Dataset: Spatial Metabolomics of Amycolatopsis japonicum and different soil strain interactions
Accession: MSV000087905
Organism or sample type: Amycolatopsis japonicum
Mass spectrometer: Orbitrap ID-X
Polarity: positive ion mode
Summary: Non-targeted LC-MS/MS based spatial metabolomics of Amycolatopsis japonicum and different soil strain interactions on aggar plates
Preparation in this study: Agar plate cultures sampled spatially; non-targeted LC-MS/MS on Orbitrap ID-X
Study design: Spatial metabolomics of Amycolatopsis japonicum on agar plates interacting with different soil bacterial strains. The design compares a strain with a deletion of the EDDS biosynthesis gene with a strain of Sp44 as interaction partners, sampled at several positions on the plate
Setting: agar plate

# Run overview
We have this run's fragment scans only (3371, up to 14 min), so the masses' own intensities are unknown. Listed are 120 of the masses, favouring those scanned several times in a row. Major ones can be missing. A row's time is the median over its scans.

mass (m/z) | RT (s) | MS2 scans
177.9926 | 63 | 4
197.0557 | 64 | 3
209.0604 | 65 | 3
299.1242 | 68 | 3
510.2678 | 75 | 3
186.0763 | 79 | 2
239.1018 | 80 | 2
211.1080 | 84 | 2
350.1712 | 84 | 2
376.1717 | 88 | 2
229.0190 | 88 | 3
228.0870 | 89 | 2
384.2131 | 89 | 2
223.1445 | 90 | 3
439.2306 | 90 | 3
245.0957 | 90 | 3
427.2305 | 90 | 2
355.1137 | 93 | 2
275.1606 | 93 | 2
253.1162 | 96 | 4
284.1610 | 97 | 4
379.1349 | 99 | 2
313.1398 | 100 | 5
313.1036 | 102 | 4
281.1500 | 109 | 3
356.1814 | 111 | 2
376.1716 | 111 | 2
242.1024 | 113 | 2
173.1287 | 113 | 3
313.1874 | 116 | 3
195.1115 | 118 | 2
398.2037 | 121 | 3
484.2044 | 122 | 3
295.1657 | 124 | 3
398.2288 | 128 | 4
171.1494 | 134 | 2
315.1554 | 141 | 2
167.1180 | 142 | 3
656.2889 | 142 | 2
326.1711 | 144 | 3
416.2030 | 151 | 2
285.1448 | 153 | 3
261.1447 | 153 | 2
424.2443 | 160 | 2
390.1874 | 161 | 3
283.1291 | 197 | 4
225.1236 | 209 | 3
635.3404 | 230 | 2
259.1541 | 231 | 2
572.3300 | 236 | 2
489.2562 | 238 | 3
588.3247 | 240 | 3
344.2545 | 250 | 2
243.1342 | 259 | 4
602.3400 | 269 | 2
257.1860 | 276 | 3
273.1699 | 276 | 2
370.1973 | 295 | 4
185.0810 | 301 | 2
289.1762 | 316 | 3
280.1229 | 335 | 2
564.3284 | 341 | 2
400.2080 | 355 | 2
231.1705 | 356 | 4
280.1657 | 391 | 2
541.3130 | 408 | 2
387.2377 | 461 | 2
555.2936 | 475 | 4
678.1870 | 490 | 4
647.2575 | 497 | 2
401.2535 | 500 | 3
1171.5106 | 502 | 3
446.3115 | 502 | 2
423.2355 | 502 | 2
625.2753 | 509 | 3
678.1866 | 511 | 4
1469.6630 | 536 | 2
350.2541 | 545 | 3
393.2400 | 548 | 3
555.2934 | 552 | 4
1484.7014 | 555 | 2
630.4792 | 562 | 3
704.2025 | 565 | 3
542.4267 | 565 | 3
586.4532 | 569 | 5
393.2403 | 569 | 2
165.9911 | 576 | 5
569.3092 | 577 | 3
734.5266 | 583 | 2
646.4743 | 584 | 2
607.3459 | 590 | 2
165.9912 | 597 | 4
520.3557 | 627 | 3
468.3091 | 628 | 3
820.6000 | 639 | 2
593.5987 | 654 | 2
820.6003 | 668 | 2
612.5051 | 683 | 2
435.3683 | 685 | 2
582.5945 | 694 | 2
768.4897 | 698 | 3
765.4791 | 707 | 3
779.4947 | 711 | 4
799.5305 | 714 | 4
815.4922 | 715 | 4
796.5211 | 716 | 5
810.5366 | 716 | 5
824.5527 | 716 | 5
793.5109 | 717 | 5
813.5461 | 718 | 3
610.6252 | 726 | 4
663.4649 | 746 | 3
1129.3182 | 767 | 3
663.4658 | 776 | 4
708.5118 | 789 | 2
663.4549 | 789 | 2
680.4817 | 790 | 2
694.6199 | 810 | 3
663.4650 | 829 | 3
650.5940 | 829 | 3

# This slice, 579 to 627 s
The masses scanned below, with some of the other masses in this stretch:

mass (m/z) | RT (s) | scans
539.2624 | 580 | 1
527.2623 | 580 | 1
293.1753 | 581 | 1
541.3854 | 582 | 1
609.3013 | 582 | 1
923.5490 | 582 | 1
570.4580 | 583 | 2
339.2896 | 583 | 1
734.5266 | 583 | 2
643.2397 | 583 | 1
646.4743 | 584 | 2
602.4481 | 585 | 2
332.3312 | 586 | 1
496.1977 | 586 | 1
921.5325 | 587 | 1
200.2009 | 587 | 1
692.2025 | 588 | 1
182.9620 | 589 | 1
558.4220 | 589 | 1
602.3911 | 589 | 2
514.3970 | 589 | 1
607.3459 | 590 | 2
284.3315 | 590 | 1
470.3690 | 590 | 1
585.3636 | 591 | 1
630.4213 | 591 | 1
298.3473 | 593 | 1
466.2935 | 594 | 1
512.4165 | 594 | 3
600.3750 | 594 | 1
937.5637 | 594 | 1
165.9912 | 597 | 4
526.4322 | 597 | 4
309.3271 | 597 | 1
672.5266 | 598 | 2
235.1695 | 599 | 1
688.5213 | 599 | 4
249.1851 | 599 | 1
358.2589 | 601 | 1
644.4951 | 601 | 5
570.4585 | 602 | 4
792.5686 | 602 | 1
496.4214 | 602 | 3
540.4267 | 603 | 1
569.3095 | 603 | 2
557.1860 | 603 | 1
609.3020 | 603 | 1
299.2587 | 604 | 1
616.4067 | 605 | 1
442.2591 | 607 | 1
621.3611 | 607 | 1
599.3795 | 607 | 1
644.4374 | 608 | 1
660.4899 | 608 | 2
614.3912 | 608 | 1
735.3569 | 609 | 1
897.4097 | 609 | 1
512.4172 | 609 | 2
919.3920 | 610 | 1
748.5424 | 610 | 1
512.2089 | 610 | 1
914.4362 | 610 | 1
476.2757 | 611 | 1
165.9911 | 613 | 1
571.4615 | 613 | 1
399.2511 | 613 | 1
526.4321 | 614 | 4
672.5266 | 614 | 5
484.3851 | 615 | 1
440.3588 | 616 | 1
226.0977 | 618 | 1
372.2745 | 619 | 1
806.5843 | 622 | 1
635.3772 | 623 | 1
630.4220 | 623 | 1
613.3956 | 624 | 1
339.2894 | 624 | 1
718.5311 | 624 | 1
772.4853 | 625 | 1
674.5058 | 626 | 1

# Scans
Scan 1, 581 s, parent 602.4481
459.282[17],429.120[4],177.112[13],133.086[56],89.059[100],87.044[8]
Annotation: Ion C29H64NO11+, likely [M+NH4]+ of C29H60O11; structure open.
Peak assignments: 177.112 C8H17O4+; 133.086 C6H13O3+; 89.059 C4H9O2+; 87.044 C4H7O2+
Structure candidates for C29H60O11 [M+NH4]+, most likely first: CCCCCCCCCOCCOCCOCCOCCOCCOCCOCCOCCOCCOCCO, p=0.18; CCCCCCCC(C)OCCOCCOCCOCCOCCOCCOCCOCCOCCOCCO (in silico), p=0.03; not listed, p=0.79

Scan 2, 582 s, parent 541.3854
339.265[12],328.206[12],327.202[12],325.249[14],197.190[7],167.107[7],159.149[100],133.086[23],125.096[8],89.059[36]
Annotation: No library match. Formula candidates: C29H53N2O7+, score 0.39. Small ions: 167.107 C10H15O2+, 159.149 C8H19N2O+, 133.086 C6H13O3+, 125.096 C8H13O+, 89.059 C4H9O2+.

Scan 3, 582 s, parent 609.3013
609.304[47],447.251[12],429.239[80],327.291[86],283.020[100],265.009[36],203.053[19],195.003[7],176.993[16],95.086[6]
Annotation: Ion C26H51NaO12P+, likely [M+Na]+ of C26H51O12P; structure open.
Peak assignments: 609.304 C26H51NaO12P+ precursor; 447.251 C22H40O7P+; 265.009 C6H11NaO8P+; 203.053 C6H12NaO6+; 195.003 C3H9NaO6P+; 176.993 C3H7NaO5P+; 95.086 C7H11+

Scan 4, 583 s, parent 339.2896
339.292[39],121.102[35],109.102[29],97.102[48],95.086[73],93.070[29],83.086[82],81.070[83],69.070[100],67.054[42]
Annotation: Ion C21H39O3+, likely [M+H-H2O]+ of C21H40O4; structure open.
Peak assignments: 339.292 C21H39O3+ precursor; 121.102 C9H13+; 109.102 C8H13+; 97.102 C7H13+; 95.086 C7H11+; 93.070 C7H9+; 83.086 C6H11+; 81.070 C6H9+; 69.070 C5H9+; 67.054 C5H7+

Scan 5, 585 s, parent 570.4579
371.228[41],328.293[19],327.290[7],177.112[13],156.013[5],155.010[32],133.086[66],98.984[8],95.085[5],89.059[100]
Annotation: Ion C29H64NO9+, likely [M+NH4]+ of C29H60O9; structure open.
Peak assignments: 371.228 C16H35O9+; 177.112 C8H17O4+; 133.086 C6H13O3+; 95.085 C7H11+; 89.059 C4H9O2+
Structure candidates for C29H60O9 [M+NH4]+, most likely first: CCCCCCCCCCCC(C)OCCOCCOCCOCCOCCOCCOCCOCCO, p=0.26; CCCCCCCCCCCCCOCCOCCOCCOCCOCCOCCOCCOCCO, p=0.14; CCCCCCCCCCC(CC)OCCOCCOCCOCCOCCOCCOCCOCCO (in silico), p=0.04; CCCCCCC(CCCCCC)OCCOCCOCCOCCOCCOCCOCCOCCO (in silico), p=0.03; not listed, p=0.53

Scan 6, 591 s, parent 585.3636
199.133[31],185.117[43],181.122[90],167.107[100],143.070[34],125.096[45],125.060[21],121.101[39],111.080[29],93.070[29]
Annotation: [M+H]+ of C31H52O10; a weak lead is CCC(O)CC1CCC(C(C)C(=O)OC(C)CC2CCC(C(C)C(=O)OC(C)CC3CCC(C(C)C(=O)O)O3)O2)O1 or something close to it. Likely class: Carboxylic acids and derivatives.
Peak assignments: 199.133 C11H19O3+; 185.117 C10H17O3+; 181.122 C11H17O2+; 167.107 C10H15O2+; 143.070 C7H11O3+; 125.096 C8H13O+; 125.060 C7H9O2+; 121.101 C9H13+; 111.080 C7H11O+; 93.070 C7H9+
Structure candidates for C31H52O10 [M+H]+, most likely first: CCC(O)CC1CCC(C(C)C(=O)OC(C)CC2CCC(C(C)C(=O)OC(C)CC3CCC(C(C)C(=O)O)O3)O2)O1, p=0.32; not listed, p=0.68

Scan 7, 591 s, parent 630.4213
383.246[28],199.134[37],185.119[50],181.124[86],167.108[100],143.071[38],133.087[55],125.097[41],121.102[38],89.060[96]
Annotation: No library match. No confident formula. Small ions: 89.060 C4H9O2+.

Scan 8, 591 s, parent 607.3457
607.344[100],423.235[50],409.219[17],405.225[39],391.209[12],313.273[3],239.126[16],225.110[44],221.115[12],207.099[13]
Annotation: Comes out with scan 6, and together they fit one molecule, C31H52O10, as [M+H]+ there and [M+Na]+ here. The ion is then C31H52NaO10+.
Peak assignments: 607.344 C31H52NaO10+ precursor; 423.235 C21H36NaO7+; 409.219 C20H34NaO7+; 405.225 C21H34NaO6+; 391.209 C20H32NaO6+; 313.273 C19H37O3+; 239.126 C11H20NaO4+; 225.110 C10H18NaO4+; 221.115 C11H18NaO3+; 207.099 C10H16NaO3+
Structure candidates for C31H52O10 [M+Na]+, most likely first: CCC(O)CC1CCC(C(C)C(=O)OC(C)CC2CCC(C(C)C(=O)OC(C)CC3CCC(C(C)C(=O)O)O3)O2)O1, p=0.22; CCC(CC1CCC(C(C)C(=O)O)O1)OC(=O)C(C)C1CCC(CC(C)OC(=O)C(C)C2CCC(CC(C)O)O2)O1 (in silico), p=0.07; not listed, p=0.71

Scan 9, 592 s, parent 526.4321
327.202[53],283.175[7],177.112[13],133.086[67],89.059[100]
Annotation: Ion C27H60NO8+, likely [M+NH4]+ of C27H56O8; structure open.
Peak assignments: 327.202 C14H31O8+; 283.175 C12H27O7+
Structure candidates for C27H56O8 [M+NH4]+, most likely first: CCCCCCCCCCCCCOCCOCCOCCOCCOCCOCCOCCO, p=0.19; CCCCCCCCCCCC(C)OCCOCCOCCOCCOCCOCCOCCO (in silico), p=0.10; not listed, p=0.71

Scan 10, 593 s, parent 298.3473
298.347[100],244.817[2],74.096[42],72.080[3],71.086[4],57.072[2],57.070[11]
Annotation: Ion formula C20H44N+; adduct and structure open.
Peak assignments: 298.347 C20H44N+ precursor; 74.096 C4H12N+; 72.080 C4H10N+; 71.086 C5H11+; 57.070 C4H9+

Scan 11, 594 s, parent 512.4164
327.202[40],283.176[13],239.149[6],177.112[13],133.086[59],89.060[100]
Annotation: Ion C26H58NO8+, likely [M+NH4]+ of C26H54O8; structure open. Likely class: Organooxygen compounds.
Peak assignments: 327.202 C14H31O8+; 283.176 C12H27O7+; 239.149 C10H23O6+; 177.112 C8H17O4+; 133.086 C6H13O3+; 89.060 C4H9O2+

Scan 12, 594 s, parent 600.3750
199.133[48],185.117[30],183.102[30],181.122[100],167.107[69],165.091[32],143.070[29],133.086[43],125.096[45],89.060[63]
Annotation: Ion C31H54NO10+, likely [M+NH4]+ of C31H50O10; structure open.
Peak assignments: 199.133 C11H19O3+; 185.117 C10H17O3+; 183.102 C10H15O3+; 181.122 C11H17O2+; 167.107 C10H15O2+; 165.091 C10H13O2+; 143.070 C7H11O3+; 133.086 C6H13O3+; 125.096 C8H13O+; 89.060 C4H9O2+

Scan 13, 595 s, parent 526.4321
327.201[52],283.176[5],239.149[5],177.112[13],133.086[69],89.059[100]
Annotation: Ion C27H60NO8+, likely [M+NH4]+ of C27H56O8; structure open.
Peak assignments: 327.201 C14H31O8+; 283.176 C12H27O7+; 239.149 C10H23O6+
Structure candidates for C27H56O8 [M+NH4]+, most likely first: CCCCCCCCCCCCCOCCOCCOCCOCCOCCOCCOCCO, p=0.19; CCCCCCCCCCCC(C)OCCOCCOCCOCCOCCOCCOCCO (in silico), p=0.10; not listed, p=0.71

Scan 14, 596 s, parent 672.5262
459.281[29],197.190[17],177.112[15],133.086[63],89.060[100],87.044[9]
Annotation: Ion C34H74NO11+, likely [M+NH4]+ of C34H70O11; structure open. Likely class: Organooxygen compounds.
Peak assignments: 459.281 C20H43O11+; 197.190 C13H25O+; 177.112 C8H17O4+; 133.086 C6H13O3+; 89.060 C4H9O2+; 87.044 C4H7O2+
Structure candidates for C34H70O11 [M+NH4]+, most likely first: CCCCCCCCCCCCCCOCCOCCOCCOCCOCCOCCOCCOCCOCCOCCO, p=0.28; CCCCCCCCCCCCC(C)OCCOCCOCCOCCOCCOCCOCCOCCOCCOCCO (in silico), p=0.05; not listed, p=0.67

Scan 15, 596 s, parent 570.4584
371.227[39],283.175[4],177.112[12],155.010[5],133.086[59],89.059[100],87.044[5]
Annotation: Ion C29H64NO9+, likely [M+NH4]+ of C29H60O9; structure open. Likely class: Organooxygen compounds.
Peak assignments: 371.227 C16H35O9+; 283.175 C12H27O7+; 177.112 C8H17O4+; 133.086 C6H13O3+; 89.059 C4H9O2+; 87.044 C4H7O2+
Structure candidates for C29H60O9 [M+NH4]+, most likely first: CCCCCCCCCCCC(C)OCCOCCOCCOCCOCCOCCOCCOCCO, p=0.26; CCCCCCCCCCCCCOCCOCCOCCOCCOCCOCCOCCOCCO, p=0.14; CCCCCCCCCCC(CC)OCCOCCOCCOCCOCCOCCOCCOCCO (in silico), p=0.04; CCCCCCC(CCCCCC)OCCOCCOCCOCCOCCOCCOCCOCCO (in silico), p=0.03; not listed, p=0.53

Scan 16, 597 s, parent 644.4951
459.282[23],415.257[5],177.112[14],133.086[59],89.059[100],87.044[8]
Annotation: Ion C32H70NO11+, likely [M+NH4]+ of C32H66O11; structure open.
Peak assignments: 177.112 C8H17O4+; 133.086 C6H13O3+; 89.059 C4H9O2+; 87.044 C4H7O2+
Structure candidates for C32H66O11 [M+NH4]+, most likely first: CCCCCCCCCCCCOCCOCCOCCOCCOCCOCCOCCOCCOCCOCCO, p=0.37; CC(C)CC(C)CC(CC(C)C)OCCOCCOCCOCCOCCOCCOCCOCCOCCOCCO, p=0.06; CCCCCCCCCCC(C)OCCOCCOCCOCCOCCOCCOCCOCCOCCOCCO (in silico), p=0.04; not listed, p=0.53

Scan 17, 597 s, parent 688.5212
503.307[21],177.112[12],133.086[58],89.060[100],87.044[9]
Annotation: Ion C34H74NO12+, likely [M+NH4]+ of C34H70O12; structure open. Likely class: Organooxygen compounds.
Peak assignments: 503.307 C22H47O12+; 177.112 C8H17O4+; 133.086 C6H13O3+; 89.060 C4H9O2+; 87.044 C4H7O2+
Structure candidates for C34H70O12 [M+NH4]+, most likely first: CCCCCCCCCCCCOCCOCCOCCOCCOCCOCCOCCOCCOCCOCCOCCO, p=0.36; CCCCCCCCCCC(C)OCCOCCOCCOCCOCCOCCOCCOCCOCCOCCOCCO (in silico), p=0.04; not listed, p=0.60

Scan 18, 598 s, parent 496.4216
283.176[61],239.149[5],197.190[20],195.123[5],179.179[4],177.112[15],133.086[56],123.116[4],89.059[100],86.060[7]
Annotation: Ion C26H58NO7+, likely [M+NH4]+ of C26H54O7; structure open. Likely class: Organooxygen compounds.
Peak assignments: 283.176 C12H27O7+; 239.149 C10H23O6+; 197.190 C13H25O+; 195.123 C8H19O5+; 179.179 C13H23+; 123.116 C9H15+

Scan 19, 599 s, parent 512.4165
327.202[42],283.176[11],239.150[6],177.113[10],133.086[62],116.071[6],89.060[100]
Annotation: Ion C26H58NO8+, likely [M+NH4]+ of C26H54O8; structure open. Likely class: Organooxygen compounds.
Peak assignments: 177.113 C8H17O4+; 133.086 C6H13O3+; 89.060 C4H9O2+

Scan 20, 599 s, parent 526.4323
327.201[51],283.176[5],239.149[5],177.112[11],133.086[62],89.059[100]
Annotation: Ion C27H60NO8+, likely [M+NH4]+ of C27H56O8; structure open.
Peak assignments: 327.201 C14H31O8+; 283.176 C12H27O7+; 239.149 C10H23O6+
Structure candidates for C27H56O8 [M+NH4]+, most likely first: CCCCCCCCCCCCCOCCOCCOCCOCCOCCOCCOCCO, p=0.19; CCCCCCCCCCCC(C)OCCOCCOCCOCCOCCOCCOCCO (in silico), p=0.10; not listed, p=0.71

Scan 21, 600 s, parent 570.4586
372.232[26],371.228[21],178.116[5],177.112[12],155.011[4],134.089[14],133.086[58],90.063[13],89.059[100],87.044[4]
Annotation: Ion C29H64NO9+, likely [M+NH4]+ of C29H60O9; structure open. Likely class: Organooxygen compounds.
Peak assignments: 371.228 C16H35O9+; 177.112 C8H17O4+; 133.086 C6H13O3+; 89.059 C4H9O2+; 87.044 C4H7O2+
Structure candidates for C29H60O9 [M+NH4]+, most likely first: CCCCCCCCCCCC(C)OCCOCCOCCOCCOCCOCCOCCOCCO, p=0.26; CCCCCCCCCCCCCOCCOCCOCCOCCOCCOCCOCCOCCO, p=0.14; CCCCCCCCCCC(CC)OCCOCCOCCOCCOCCOCCOCCOCCO (in silico), p=0.04; CCCCCCC(CCCCCC)OCCOCCOCCOCCOCCOCCOCCOCCO (in silico), p=0.03; not listed, p=0.53

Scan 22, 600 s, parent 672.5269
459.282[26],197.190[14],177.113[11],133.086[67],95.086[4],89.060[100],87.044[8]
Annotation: Ion C34H74NO11+, likely [M+NH4]+ of C34H70O11; structure open.
Peak assignments: 197.190 C13H25O+; 177.113 C8H17O4+; 133.086 C6H13O3+; 95.086 C7H11+; 89.060 C4H9O2+; 87.044 C4H7O2+
Structure candidates for C34H70O11 [M+NH4]+, most likely first: CCCCCCCCCCCCCCOCCOCCOCCOCCOCCOCCOCCOCCOCCOCCO, p=0.28; CCCCCCCCCCCCC(C)OCCOCCOCCOCCOCCOCCOCCOCCOCCOCCO (in silico), p=0.05; not listed, p=0.67

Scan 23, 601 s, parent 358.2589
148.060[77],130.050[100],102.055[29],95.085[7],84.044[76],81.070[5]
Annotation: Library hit: CCCCCCCCCCCCCC(=O)NC(CCC(=O)O)C(=O)O; C19H35NO5; [M+H]+. Chain isomers are possible.
Peak assignments: 148.060 C5H10NO4+; 130.050 C5H8NO3+; 102.055 C4H8NO2+; 95.085 C7H11+; 84.044 C4H6NO+; 81.070 C6H9+

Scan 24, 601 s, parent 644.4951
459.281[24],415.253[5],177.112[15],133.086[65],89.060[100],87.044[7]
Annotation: Ion C32H70NO11+, likely [M+NH4]+ of C32H66O11; structure open.
Peak assignments: 459.281 C20H43O11+; 415.253 C18H39O10+; 177.112 C8H17O4+; 133.086 C6H13O3+; 89.060 C4H9O2+; 87.044 C4H7O2+
Structure candidates for C32H66O11 [M+NH4]+, most likely first: CCCCCCCCCCCCOCCOCCOCCOCCOCCOCCOCCOCCOCCOCCO, p=0.37; CC(C)CC(C)CC(CC(C)C)OCCOCCOCCOCCOCCOCCOCCOCCOCCOCCO, p=0.06; CCCCCCCCCCC(C)OCCOCCOCCOCCOCCOCCOCCOCCOCCOCCO (in silico), p=0.04; not listed, p=0.53

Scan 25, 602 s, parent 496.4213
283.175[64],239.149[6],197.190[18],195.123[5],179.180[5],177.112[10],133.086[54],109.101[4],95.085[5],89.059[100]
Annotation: Ion C26H58NO7+, likely [M+NH4]+ of C26H54O7; structure open.
Peak assignments: 283.175 C12H27O7+; 239.149 C10H23O6+; 197.190 C13H25O+; 195.123 C8H19O5+; 179.180 C13H23+; 109.101 C8H13+; 95.085 C7H11+

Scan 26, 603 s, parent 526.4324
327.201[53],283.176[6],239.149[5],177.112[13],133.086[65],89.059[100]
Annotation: Ion C27H60NO8+, likely [M+NH4]+ of C27H56O8; structure open. Likely class: Organooxygen compounds.
Peak assignments: 327.201 C14H31O8+; 283.176 C12H27O7+; 239.149 C10H23O6+
Structure candidates for C27H56O8 [M+NH4]+, most likely first: CCCCCCCCCCCCCOCCOCCOCCOCCOCCOCCOCCO, p=0.19; CCCCCCCCCCCC(C)OCCOCCOCCOCCOCCOCCOCCO (in silico), p=0.10; not listed, p=0.71

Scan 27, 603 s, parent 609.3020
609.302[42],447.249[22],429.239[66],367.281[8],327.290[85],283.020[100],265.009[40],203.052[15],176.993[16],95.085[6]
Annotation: Ion C26H51NaO12P+, likely [M+Na]+ of C26H51O12P; structure open. Likely class: Glycerophospholipids.
Peak assignments: 609.302 C26H51NaO12P+ precursor; 429.239 C20H39NaO6P+; 367.281 C20H40NaO4+; 327.290 C20H39O3+; 265.009 C6H11NaO8P+; 203.052 C6H12NaO6+; 176.993 C3H7NaO5P+; 95.085 C7H11+

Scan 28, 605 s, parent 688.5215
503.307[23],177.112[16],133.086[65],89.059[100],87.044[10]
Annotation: Ion C34H74NO12+, likely [M+NH4]+ of C34H70O12; structure open. Likely class: Organooxygen compounds.
Peak assignments: 503.307 C22H47O12+; 177.112 C8H17O4+; 133.086 C6H13O3+; 89.059 C4H9O2+; 87.044 C4H7O2+
Structure candidates for C34H70O12 [M+NH4]+, most likely first: CCCCCCCCCCCCOCCOCCOCCOCCOCCOCCOCCOCCOCCOCCOCCO, p=0.36; CCCCCCCCCCC(C)OCCOCCOCCOCCOCCOCCOCCOCCOCCOCCOCCO (in silico), p=0.04; not listed, p=0.60

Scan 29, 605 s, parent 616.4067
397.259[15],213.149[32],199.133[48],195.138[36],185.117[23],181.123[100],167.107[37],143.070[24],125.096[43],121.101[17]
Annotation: Ion C32H58NO10+, likely [M+NH4]+ of C32H54O10; structure open.
Peak assignments: 397.259 C22H37O6+; 213.149 C12H21O3+; 199.133 C11H19O3+; 195.138 C12H19O2+; 185.117 C10H17O3+; 181.123 C11H17O2+; 167.107 C10H15O2+; 143.070 C7H11O3+; 125.096 C8H13O+; 121.101 C9H13+

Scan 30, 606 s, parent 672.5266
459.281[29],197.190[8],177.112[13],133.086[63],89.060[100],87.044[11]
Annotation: Ion C34H74NO11+, likely [M+NH4]+ of C34H70O11; structure open. Likely class: Organooxygen compounds.
Peak assignments: 459.281 C20H43O11+; 197.190 C13H25O+; 177.112 C8H17O4+; 133.086 C6H13O3+; 89.060 C4H9O2+; 87.044 C4H7O2+
Structure candidates for C34H70O11 [M+NH4]+, most likely first: CCCCCCCCCCCCCCOCCOCCOCCOCCOCCOCCOCCOCCOCCOCCO, p=0.28; CCCCCCCCCCCCC(C)OCCOCCOCCOCCOCCOCCOCCOCCOCCOCCO (in silico), p=0.05; not listed, p=0.67

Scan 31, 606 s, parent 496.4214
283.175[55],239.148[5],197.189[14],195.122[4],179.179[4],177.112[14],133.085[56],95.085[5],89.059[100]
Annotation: Ion C26H58NO7+, likely [M+NH4]+ of C26H54O7; structure open. Likely class: Organooxygen compounds.
Peak assignments: 283.175 C12H27O7+; 239.148 C10H23O6+; 197.189 C13H25O+; 195.122 C8H19O5+; 179.179 C13H23+; 95.085 C7H11+

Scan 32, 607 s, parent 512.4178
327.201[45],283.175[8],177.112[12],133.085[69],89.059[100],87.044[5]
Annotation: Ion C26H58NO8+, likely [M+NH4]+ of C26H54O8; structure open. Likely class: Organooxygen compounds.
Peak assignments: 327.201 C14H31O8+; 283.175 C12H27O7+; 177.112 C8H17O4+; 133.085 C6H13O3+; 89.059 C4H9O2+; 87.044 C4H7O2+

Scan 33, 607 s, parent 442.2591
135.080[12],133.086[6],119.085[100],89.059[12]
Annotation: Ion formula probably C26H36NO5+.
Peak assignments: 135.080 C9H11O+; 119.085 C9H11+

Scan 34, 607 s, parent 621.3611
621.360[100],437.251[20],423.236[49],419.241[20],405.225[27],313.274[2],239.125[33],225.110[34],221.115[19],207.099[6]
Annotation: Appears at about the same time as scan 29, and the two masses fit one molecule, C32H54O10, as [M+NH4]+ there and [M+Na]+ here. The ion is then C32H54NaO10+.
Peak assignments: 621.360 C32H54NaO10+ precursor; 437.251 C22H38NaO7+; 423.236 C21H36NaO7+; 419.241 C22H36NaO6+; 405.225 C21H34NaO6+; 313.274 C19H37O3+; 239.125 C11H20NaO4+; 225.110 C10H18NaO4+; 221.115 C11H18NaO3+; 207.099 C10H16NaO3+

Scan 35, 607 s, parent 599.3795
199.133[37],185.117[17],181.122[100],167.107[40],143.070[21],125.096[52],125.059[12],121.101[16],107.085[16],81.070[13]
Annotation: Elutes with scan 29, and together they fit one molecule, C32H54O10, as [M+NH4]+ there and [M+H]+ here. The ion is then C32H55O10+.
Peak assignments: 199.133 C11H19O3+; 185.117 C10H17O3+; 181.122 C11H17O2+; 167.107 C10H15O2+; 143.070 C7H11O3+; 125.096 C8H13O+; 125.059 C7H9O2+; 121.101 C9H13+; 107.085 C8H11+; 81.070 C6H9+

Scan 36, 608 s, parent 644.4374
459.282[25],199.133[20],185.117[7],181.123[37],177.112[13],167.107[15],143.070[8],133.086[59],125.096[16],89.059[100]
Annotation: Ion formula C34H62NO10+; adduct and structure open. Likely class: Carboxylic acids and derivatives.
Peak assignments: 459.282 C23H41NO8+•; 199.133 C11H19O3+; 185.117 C10H17O3+; 181.123 C11H17O2+; 167.107 C10H15O2+; 143.070 C7H11O3+; 125.096 C8H13O+

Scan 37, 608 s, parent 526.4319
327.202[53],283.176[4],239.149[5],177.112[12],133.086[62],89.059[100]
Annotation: Ion C27H60NO8+, likely [M+NH4]+ of C27H56O8; structure open.
Peak assignments: 327.202 C14H31O8+; 283.176 C12H27O7+; 239.149 C10H23O6+
Structure candidates for C27H56O8 [M+NH4]+, most likely first: CCCCCCCCCCCCCOCCOCCOCCOCCOCCOCCOCCO, p=0.19; CCCCCCCCCCCC(C)OCCOCCOCCOCCOCCOCCOCCO (in silico), p=0.10; not listed, p=0.71

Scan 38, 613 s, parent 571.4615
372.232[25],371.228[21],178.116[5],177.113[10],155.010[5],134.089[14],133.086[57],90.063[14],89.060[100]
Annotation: Ion C29H64NO9+, likely [M+NH4]+ of C29H60O9; structure open. Likely class: Organooxygen compounds. The selected precursor is its M+1 isotope peak.

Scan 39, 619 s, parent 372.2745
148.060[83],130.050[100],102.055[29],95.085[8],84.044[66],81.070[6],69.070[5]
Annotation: Ion C20H38NO5+, likely [M+H]+ of C20H37NO5; structure open. Likely class: Carboxylic acids and derivatives.
Peak assignments: 148.060 C5H10NO4+; 130.050 C5H8NO3+; 102.055 C4H8NO2+; 95.085 C7H11+; 84.044 C4H6NO+; 81.070 C6H9+; 69.070 C5H9+
Structure candidates for C20H37NO5 [M+H]+, most likely first: 2-(pentadecanoylamino)pentanedioic acid, CCCCCCCCCCCCCCC(=O)NC(CCC(=O)O)C(=O)O (in silico), p=0.10; not listed, p=0.90

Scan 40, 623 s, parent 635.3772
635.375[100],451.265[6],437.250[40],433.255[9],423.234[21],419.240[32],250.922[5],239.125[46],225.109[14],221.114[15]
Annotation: Ion C33H56NaO10+, likely [M+Na]+ of C33H56O10; structure open.
Peak assignments: 635.375 C33H56NaO10+ precursor; 451.265 C23H40NaO7+; 437.250 C22H38NaO7+; 433.255 C23H38NaO6+; 423.234 C21H36NaO7+; 419.240 C22H36NaO6+; 239.125 C11H20NaO4+; 225.109 C10H18NaO4+; 221.114 C11H18NaO3+
Structure candidates for C33H56O10 [M+Na]+, most likely first: CCOC(=O)C(C)C1CCC(CC(C)OC(=O)C(C)C2CCC(CC(C)OC(=O)C(C)C3CCC(CC(O)CC)O3)O2)O1 (in silico), p=0.13; not listed, p=0.87

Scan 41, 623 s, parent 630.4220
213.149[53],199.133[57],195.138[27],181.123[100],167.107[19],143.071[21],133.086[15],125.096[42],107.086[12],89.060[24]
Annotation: Appears at about the same time as scan 40, and the two masses fit one molecule, C33H56O10, as [M+Na]+ there and [M+NH4]+ here. That would make the ion C33H60NO10+.
Peak assignments: 213.149 C12H21O3+; 199.133 C11H19O3+; 195.138 C12H19O2+; 181.123 C11H17O2+; 167.107 C10H15O2+; 143.071 C7H11O3+; 133.086 C6H13O3+; 125.096 C8H13O+; 107.086 C8H11+; 89.060 C4H9O2+

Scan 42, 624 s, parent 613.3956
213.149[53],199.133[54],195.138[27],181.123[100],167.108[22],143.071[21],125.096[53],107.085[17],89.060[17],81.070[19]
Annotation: Elutes with scan 40, and the two masses fit one molecule, C33H56O10, as [M+Na]+ there and [M+H]+ here. The ion is then C33H57O10+.
Peak assignments: 213.149 C12H21O3+; 199.133 C11H19O3+; 195.138 C12H19O2+; 181.123 C11H17O2+; 143.071 C7H11O3+; 125.096 C8H13O+; 107.085 C8H11+; 89.060 C4H9O2+; 81.070 C6H9+
Structure candidates for C33H56O10 [M+H]+, most likely first: CCOC(=O)C(C)C1CCC(CC(C)OC(=O)C(C)C2CCC(CC(C)OC(=O)C(C)C3CCC(CC(O)CC)O3)O2)O1 (in silico), p=0.15; not listed, p=0.85

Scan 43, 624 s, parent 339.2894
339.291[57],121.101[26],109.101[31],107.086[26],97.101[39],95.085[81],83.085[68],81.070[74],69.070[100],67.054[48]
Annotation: Ion formula C21H39O3+; adduct and structure open.
Peak assignments: 339.291 C21H39O3+ precursor; 121.101 C9H13+; 109.101 C8H13+; 107.086 C8H11+; 97.101 C7H13+; 95.085 C7H11+; 83.085 C6H11+; 81.070 C6H9+; 69.070 C5H9+; 67.054 C5H7+

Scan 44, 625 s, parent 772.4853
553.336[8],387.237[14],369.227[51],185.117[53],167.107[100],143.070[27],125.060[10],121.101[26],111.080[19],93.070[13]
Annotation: Ion C40H70NO13+, likely [M+NH4]+ of C40H66O13; structure open.
Peak assignments: 553.336 C30H49O9+; 387.237 C20H35O7+; 369.227 C20H33O6+; 185.117 C10H17O3+; 167.107 C10H15O2+; 143.070 C7H11O3+; 125.060 C7H9O2+; 121.101 C9H13+; 111.080 C7H11O+; 93.070 C7H9+
Structure candidates for C40H66O13 [M+NH4]+, most likely first: CC(O)CC1CCC(C(C)C(=O)OC(C)CC2CCC(C(C)C(=O)OC(C)CC3CCC(C(C)C(=O)OC(C)CC4CCC(C(C)C(=O)O)O4)O3)O2)O1 (in silico), p=0.19; not listed, p=0.81

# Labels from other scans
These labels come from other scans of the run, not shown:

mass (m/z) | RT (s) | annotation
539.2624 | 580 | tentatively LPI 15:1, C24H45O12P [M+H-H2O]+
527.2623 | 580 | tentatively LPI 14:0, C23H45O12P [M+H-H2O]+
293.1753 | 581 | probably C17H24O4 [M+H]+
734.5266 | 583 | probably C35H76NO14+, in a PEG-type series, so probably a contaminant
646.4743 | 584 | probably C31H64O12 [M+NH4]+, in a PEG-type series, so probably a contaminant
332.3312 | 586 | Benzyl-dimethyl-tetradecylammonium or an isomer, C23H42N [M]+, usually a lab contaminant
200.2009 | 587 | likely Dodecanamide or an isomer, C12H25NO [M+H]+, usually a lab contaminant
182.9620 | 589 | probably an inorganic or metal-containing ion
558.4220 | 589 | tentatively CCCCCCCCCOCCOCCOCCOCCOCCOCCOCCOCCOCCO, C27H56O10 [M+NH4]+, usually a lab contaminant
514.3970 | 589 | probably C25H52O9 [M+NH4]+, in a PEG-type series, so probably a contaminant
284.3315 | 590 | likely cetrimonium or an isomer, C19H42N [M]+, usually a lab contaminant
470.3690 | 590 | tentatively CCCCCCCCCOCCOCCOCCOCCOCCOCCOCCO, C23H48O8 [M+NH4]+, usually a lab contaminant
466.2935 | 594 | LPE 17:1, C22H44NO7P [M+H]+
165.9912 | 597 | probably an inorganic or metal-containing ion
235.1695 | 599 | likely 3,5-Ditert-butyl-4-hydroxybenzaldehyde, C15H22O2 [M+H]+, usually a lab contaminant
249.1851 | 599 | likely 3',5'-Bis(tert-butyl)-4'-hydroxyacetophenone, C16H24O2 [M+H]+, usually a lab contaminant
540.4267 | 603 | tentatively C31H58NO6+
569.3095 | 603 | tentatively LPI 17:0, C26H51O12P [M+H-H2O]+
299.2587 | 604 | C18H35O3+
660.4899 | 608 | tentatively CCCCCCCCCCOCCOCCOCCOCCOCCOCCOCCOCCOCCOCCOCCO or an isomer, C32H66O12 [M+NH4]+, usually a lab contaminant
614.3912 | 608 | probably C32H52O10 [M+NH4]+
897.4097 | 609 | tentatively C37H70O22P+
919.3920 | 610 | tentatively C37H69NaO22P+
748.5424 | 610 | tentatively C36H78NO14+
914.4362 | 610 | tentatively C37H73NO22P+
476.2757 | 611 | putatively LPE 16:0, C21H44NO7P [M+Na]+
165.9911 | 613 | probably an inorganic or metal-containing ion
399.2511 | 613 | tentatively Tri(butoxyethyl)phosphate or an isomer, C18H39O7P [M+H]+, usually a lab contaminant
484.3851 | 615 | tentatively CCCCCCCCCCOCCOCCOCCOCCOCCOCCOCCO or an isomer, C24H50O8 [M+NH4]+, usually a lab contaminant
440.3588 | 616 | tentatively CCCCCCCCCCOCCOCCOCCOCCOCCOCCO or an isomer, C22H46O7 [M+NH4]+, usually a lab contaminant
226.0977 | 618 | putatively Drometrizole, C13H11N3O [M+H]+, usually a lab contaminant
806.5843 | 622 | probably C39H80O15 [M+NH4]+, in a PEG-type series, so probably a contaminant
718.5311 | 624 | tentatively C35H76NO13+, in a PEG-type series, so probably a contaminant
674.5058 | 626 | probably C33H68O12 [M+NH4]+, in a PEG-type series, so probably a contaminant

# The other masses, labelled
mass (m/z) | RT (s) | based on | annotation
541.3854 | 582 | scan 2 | no label
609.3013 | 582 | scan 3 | probably C26H51O12P [M+Na]+
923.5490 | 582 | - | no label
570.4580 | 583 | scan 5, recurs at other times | probably C29H60O9 [M+NH4]+ (perhaps background, or a peak's tail)
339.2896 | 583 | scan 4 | probably C21H40O4 [M+H-H2O]+
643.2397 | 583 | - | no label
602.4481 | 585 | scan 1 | probably C29H60O11 [M+NH4]+, in a PEG-type series, so probably a contaminant
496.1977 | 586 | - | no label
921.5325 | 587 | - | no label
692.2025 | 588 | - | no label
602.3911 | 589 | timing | probably [M+NH4]+ of the molecule that gives 585.3636 (C31H52O10)
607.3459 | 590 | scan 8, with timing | probably [M+Na]+ of the molecule that gives 585.3636 (C31H52O10)
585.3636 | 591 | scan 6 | tentatively CCC(O)CC1CCC(C(C)C(=O)OC(C)CC2CCC(C(C)C(=O)OC(C)CC3CCC(C(C)C(=O)O)O3)O2)O1 or an isomer, C31H52O10 [M+H]+
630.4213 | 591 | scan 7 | no label
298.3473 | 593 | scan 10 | C20H44N+
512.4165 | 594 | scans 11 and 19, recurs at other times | probably C26H54O8 [M+NH4]+ (perhaps background, or a peak's tail)
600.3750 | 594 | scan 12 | probably C31H50O10 [M+NH4]+
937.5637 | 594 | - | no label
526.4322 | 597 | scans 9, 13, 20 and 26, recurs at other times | probably C27H56O8 [M+NH4]+ (perhaps background, or a peak's tail)
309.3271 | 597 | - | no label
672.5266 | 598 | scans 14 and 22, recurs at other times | probably C34H70O11 [M+NH4]+ (perhaps background, or a peak's tail)
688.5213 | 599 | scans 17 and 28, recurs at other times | probably C34H70O12 [M+NH4]+ (perhaps background, or a peak's tail)
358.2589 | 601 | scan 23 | putatively CCCCCCCCCCCCCC(=O)NC(CCC(=O)O)C(=O)O or an isomer, C19H35NO5 [M+H]+
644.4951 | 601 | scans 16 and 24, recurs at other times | probably C32H66O11 [M+NH4]+ (perhaps background, or a peak's tail)
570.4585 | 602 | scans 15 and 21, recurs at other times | probably C29H60O9 [M+NH4]+ (perhaps background, or a peak's tail)
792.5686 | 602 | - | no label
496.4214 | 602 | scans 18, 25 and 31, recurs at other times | probably C26H54O7 [M+NH4]+ (perhaps background, or a peak's tail)
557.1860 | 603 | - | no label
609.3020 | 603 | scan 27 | probably C26H51O12P [M+Na]+
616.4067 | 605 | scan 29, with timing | probably [M+NH4]+ of the molecule that gives 599.3795 (C32H54O10)
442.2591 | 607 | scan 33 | tentatively C26H36NO5+
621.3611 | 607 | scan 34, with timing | probably [M+Na]+ of the molecule that gives 599.3795 (C32H54O10)
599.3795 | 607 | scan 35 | probably C32H54O10 [M+H]+
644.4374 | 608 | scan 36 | C34H62NO10+
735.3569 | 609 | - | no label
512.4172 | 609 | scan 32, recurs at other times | probably C26H54O8 [M+NH4]+ (perhaps background, or a peak's tail)
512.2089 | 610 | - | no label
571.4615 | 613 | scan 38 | perhaps an isotope peak of C29H64NO9+
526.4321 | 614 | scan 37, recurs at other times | probably C27H56O8 [M+NH4]+ (perhaps background, or a peak's tail)
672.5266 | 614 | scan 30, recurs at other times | probably C34H70O11 [M+NH4]+ (perhaps background, or a peak's tail)
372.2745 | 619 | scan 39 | probably C20H37NO5 [M+H]+
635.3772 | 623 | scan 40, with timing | probably [M+Na]+ of the molecule that gives 613.3956 (C33H56O10)
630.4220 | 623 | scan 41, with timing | probably [M+NH4]+ of the molecule that gives 613.3956 (C33H56O10)
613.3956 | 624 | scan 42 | probably C33H56O10 [M+H]+
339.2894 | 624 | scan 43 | C21H39O3+
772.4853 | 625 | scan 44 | probably C40H66O13 [M+NH4]+

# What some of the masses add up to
- At 591 s, 3 masses probably come from one molecule, tentatively CCC(O)CC1CCC(C(C)C(=O)OC(C)CC2CCC(C(C)C(=O)OC(C)CC3CCC(C(C)C(=O)O)O3)O2)O1 or an isomer (C31H52O10): 585.3636 [M+H]+, 607.3459 [M+Na]+ and 602.3911 [M+NH4]+.
- At 607 s, 3 masses probably come from one molecule, C32H54O10: 599.3795 [M+H]+, 621.3611 [M+Na]+ and 616.4067 [M+NH4]+.
- At 624 s, 3 masses probably come from one molecule, C33H56O10: 613.3956 [M+H]+, 635.3772 [M+Na]+ and 630.4220 [M+NH4]+.